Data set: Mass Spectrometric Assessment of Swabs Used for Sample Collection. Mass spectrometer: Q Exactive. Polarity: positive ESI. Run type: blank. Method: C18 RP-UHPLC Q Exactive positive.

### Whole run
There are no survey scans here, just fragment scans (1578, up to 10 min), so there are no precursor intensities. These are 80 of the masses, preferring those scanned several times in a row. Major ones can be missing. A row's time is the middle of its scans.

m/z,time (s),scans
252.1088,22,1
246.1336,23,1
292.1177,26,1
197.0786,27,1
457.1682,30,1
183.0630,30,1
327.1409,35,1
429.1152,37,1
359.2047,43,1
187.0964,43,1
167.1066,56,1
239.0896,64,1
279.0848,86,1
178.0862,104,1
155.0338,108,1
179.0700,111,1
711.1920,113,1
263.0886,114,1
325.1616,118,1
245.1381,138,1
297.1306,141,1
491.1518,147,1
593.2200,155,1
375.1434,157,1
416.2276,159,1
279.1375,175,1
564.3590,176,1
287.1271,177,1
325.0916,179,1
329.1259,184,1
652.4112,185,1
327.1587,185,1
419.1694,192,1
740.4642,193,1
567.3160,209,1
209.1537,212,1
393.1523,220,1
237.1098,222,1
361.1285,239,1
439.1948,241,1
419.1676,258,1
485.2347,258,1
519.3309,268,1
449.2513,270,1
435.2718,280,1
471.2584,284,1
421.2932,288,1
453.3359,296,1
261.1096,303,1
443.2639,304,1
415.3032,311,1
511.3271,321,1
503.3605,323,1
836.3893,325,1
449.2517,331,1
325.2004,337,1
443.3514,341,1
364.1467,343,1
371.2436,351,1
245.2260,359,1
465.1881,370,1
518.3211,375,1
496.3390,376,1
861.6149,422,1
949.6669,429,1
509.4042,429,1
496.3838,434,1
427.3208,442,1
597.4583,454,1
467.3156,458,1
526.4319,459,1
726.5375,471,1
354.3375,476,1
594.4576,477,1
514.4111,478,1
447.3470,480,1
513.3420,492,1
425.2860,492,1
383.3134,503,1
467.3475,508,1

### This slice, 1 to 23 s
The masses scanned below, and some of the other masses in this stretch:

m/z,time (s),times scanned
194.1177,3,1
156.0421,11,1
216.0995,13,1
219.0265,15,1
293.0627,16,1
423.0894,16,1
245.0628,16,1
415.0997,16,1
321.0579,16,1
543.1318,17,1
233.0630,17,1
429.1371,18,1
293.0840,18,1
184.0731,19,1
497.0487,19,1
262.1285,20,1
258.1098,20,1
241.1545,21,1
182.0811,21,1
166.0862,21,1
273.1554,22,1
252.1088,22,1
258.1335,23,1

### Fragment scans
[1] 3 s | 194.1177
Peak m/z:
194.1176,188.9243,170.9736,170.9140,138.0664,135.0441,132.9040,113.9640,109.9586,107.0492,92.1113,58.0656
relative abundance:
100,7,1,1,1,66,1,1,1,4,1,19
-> Tentatively (4-carboxyphenyl)methyl-trimethylazanium, C[N+](C)(C)Cc1ccc(C(=O)O)cc1 or a related isomer (C11H16NO2, [M]+).
Peaks:
  m/z 58.0656 C3H8N+
  m/z 107.0492 C7H7O+ loss of C4H9NO
  m/z 135.0441 C8H7O2+ loss of C3H9N
  m/z 194.1176 C11H16NO2+ (precursor)
Chance of each structure for C11H16NO2 [M]+:
  (4-carboxyphenyl)methyl-trimethylazanium, C[N+](C)(C)Cc1ccc(C(=O)O)cc1 0.35
  (3-carboxyphenyl)methyl-trimethylazanium, C[N+](C)(C)Cc1cccc(C(=O)O)c1 0.06
  other 0.59

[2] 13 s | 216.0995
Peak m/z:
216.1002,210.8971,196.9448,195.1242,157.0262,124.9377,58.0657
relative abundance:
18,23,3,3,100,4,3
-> Best ion formula, uncertain: C11H15NNaO2+.
Peaks:
  m/z 157.0262 C8H6NaO2+ loss of C3H9N
  m/z 216.1002 C11H15NNaO2+ (precursor)

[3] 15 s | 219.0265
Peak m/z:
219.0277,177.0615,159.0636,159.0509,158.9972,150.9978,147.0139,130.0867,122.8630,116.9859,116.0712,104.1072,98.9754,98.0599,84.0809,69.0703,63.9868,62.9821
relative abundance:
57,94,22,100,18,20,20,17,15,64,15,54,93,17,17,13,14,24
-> No confident formula. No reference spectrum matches.

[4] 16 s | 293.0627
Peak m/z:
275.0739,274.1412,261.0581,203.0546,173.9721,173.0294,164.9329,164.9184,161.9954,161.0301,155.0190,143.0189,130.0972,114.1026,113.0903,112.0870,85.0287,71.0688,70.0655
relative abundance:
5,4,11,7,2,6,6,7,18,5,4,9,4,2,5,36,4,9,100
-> Low-mass fragments fit 112.0870 C5H10N3+, 70.0655 C4H8N+. Often a marker: 70.0655 (proline immonium); isomers are possible. No confident formula. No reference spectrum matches.

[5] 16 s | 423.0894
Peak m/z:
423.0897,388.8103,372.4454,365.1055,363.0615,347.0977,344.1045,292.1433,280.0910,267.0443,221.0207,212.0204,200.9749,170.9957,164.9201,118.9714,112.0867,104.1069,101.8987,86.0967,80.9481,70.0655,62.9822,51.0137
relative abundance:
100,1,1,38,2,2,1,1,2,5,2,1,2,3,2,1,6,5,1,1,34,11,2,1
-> Likely inorganic or metal-containing ion. A better scan would help confirm this.

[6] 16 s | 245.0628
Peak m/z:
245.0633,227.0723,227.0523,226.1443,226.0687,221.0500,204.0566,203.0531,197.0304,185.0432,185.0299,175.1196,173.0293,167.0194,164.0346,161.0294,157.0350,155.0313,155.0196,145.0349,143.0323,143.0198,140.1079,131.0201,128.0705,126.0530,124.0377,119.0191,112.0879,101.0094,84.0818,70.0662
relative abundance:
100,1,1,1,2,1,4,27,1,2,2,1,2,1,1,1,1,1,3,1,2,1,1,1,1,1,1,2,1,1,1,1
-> Best ion formula, uncertain: C8H14NaO7+.
Peaks:
  m/z 143.0323 C4H8NaO4+
  m/z 203.0531 C6H12NaO6+ loss of C2H2O
  m/z 245.0633 C8H14NaO7+ (precursor)

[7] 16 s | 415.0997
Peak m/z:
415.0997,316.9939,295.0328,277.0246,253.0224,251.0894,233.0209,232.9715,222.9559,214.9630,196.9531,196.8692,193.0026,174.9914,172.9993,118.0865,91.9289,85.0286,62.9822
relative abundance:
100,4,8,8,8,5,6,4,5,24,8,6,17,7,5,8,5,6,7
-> Low-mass fragments fit 118.0865 C5H12NO2+, 85.0286 C4H5O2+. No confident formula. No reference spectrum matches.

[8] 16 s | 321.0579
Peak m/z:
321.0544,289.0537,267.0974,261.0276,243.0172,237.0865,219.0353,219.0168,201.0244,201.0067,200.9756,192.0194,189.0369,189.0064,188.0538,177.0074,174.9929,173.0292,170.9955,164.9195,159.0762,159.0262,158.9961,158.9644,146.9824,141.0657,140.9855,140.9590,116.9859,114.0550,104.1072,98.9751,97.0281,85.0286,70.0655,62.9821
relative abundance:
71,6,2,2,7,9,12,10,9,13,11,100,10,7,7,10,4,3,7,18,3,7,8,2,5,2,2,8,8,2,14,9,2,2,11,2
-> Likely inorganic or metal-containing ion. A better scan would help confirm this.

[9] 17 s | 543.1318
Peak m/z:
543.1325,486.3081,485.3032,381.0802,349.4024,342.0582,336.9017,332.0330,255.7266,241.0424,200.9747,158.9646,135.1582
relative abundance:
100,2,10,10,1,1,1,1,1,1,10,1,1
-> Best ion formula, uncertain: C21H28NaO15+. A better scan would help confirm this.

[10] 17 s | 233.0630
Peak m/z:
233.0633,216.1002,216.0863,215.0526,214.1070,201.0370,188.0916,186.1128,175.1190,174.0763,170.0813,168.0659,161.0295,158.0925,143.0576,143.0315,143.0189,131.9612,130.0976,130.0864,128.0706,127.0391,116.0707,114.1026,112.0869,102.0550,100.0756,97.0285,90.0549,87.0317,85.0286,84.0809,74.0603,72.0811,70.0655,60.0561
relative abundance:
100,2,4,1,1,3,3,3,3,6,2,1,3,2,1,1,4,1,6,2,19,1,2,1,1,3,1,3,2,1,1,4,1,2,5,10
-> Losses from the precursor: CH4O to 201.0370. Low-mass fragments fit 168.0659 C8H10NO3+, 128.0706 C6H10NO2+, 102.0550 C4H8NO2+, 97.0285 C5H5O2+, 90.0549 C3H8NO2+, 74.0603 C3H8NO+, 70.0655 C4H8N+. Often a marker: 70.0655 (proline immonium); isomers are possible. No confident formula. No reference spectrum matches.

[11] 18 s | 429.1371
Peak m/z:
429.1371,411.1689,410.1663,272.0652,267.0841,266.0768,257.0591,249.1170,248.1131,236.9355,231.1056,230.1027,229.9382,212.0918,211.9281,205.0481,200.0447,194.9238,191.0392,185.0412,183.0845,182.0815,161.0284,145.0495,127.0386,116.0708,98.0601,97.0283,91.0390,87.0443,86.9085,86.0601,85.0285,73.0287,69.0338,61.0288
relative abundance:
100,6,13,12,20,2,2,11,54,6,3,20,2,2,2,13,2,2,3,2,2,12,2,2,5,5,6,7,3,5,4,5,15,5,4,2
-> Composition C17H26NaO11+; not identified further. A better scan would help confirm this.

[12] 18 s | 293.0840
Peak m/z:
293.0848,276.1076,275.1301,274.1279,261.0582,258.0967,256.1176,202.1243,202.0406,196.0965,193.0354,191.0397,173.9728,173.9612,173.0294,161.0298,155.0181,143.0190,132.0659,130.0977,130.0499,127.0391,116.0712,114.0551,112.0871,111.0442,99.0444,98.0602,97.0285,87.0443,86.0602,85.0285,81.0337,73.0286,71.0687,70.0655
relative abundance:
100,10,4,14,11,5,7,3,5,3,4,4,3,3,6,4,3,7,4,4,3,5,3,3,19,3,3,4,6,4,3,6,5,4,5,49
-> Losses from the precursor: CH4O to 261.0582. Low-mass fragments fit 130.0977 C5H12N3O+, 130.0499 C5H8NO3+, 127.0391 C6H7O3+, 114.0551 C5H8NO2+, 112.0871 C5H10N3+, 111.0442 C6H7O2+, 99.0444 C5H7O2+, 98.0602 C5H8NO+, 97.0285 C5H5O2+, 87.0443 C4H7O2+, 86.0602 C4H8NO+, 85.0285 C4H5O2+, 81.0337 C5H5O+, 73.0286 C3H5O2+, 70.0655 C4H8N+. Often a marker: 70.0655 (proline immonium); isomers are possible. No confident formula. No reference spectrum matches.

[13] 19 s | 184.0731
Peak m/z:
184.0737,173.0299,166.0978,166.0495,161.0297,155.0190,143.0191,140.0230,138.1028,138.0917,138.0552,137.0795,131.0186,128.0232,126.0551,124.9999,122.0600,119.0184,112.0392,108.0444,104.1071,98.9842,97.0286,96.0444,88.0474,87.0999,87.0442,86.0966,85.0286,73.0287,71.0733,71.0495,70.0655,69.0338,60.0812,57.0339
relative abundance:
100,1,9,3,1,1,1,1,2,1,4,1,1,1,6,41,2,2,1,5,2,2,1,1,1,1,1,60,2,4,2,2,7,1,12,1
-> Composition C5H15NO4P+; not identified further. Class: Organonitrogen compounds.
Peaks:
  m/z 60.0812 C3H10N+
  m/z 70.0655 C4H8N+
  m/z 86.0966 C5H12N+ loss of H3PO4
  m/z 124.9999 C2H6O4P+ loss of C3H9N
  m/z 184.0737 C5H15NO4P+ (precursor)

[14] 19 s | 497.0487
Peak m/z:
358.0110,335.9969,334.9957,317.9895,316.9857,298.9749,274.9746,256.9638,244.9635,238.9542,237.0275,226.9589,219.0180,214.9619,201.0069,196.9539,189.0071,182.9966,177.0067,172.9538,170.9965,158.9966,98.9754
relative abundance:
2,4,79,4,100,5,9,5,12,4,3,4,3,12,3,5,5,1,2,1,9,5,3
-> Probably not a sample metabolite as such: iron adduct ion, FeC18H21N2O11+.

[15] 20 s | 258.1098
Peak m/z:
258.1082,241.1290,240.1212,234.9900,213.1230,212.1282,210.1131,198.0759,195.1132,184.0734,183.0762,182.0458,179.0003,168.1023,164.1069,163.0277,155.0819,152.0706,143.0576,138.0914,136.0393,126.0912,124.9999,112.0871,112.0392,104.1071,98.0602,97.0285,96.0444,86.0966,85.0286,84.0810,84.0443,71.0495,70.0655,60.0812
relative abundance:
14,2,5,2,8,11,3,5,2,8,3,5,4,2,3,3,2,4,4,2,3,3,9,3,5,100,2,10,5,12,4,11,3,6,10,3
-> Composition C8H21NO6P+; not identified further.
Peaks:
  m/z 70.0655 C4H8N+
  m/z 71.0495 C4H7O+
  m/z 84.0810 C5H10N+
  m/z 85.0286 C4H5O2+
  m/z 86.0966 C5H12N+
  m/z 96.0444 C5H6NO+
  m/z 97.0285 C5H5O2+
  m/z 104.1071 C5H14NO+
  m/z 112.0392 C5H6NO2+
  m/z 124.9999 C2H6O4P+
  m/z 152.0706 C8H10NO2+
  m/z 184.0734 C5H15NO4P+ loss of C3H6O2
  m/z 258.1082 C8H21NO6P+ (precursor)

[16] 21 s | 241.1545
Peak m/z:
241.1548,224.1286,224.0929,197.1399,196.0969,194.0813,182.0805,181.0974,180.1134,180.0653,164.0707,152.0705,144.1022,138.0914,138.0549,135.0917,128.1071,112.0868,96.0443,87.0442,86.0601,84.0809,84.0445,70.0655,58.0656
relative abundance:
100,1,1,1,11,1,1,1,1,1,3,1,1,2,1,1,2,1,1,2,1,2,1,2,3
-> Composition C12H21N2O3+; not identified further.
Peaks:
  m/z 58.0656 C3H8N+
  m/z 70.0655 C4H8N+
  m/z 84.0445 C4H6NO+
  m/z 84.0809 C5H10N+
  m/z 86.0601 C4H8NO+
  m/z 87.0442 C4H7O2+
  m/z 96.0443 C5H6NO+
  m/z 128.1071 C7H14NO+
  m/z 135.0917 C8H11N2+
  m/z 138.0549 C7H8NO2+
  m/z 138.0914 C8H12NO+
  m/z 144.1022 C7H14NO2+ loss of C5H7NO
  m/z 152.0705 C8H10NO2+ loss of C4H11NO
  m/z 164.0707 C9H10NO2+
  m/z 181.0974 C9H13N2O2+ loss of C3H8O
  m/z 182.0805 C9H12NO3+ loss of C3H9N
  m/z 196.0969 C10H14NO3+ loss of C2H7N
  m/z 224.1286 C12H18NO3+ loss of NH3
  m/z 241.1548 C12H21N2O3+ (precursor)

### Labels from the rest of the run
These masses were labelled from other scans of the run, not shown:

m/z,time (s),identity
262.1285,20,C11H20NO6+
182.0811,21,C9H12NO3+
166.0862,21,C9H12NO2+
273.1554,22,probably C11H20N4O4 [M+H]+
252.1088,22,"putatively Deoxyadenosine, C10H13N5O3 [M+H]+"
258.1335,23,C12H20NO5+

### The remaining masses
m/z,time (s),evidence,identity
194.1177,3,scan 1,"tentatively (4-carboxyphenyl)methyl-trimethylazanium or an isomer, C11H16NO2 [M]+, usually a lab contaminant"
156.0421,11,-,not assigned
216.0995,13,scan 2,tentatively C11H15NNaO2+
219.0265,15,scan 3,not assigned
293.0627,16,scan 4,not assigned
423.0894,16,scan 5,probably an inorganic or metal-containing ion
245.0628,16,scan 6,tentatively C8H14NaO7+
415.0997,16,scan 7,not assigned
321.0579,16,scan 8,probably an inorganic or metal-containing ion
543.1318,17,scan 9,tentatively C21H28NaO15+
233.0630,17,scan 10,not assigned
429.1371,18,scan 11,probably C17H26NaO11+
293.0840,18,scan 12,not assigned
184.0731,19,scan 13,C5H15NO4P+
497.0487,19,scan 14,probably an iron adduct ion
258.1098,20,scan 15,C8H21NO6P+
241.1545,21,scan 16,C12H21N2O3+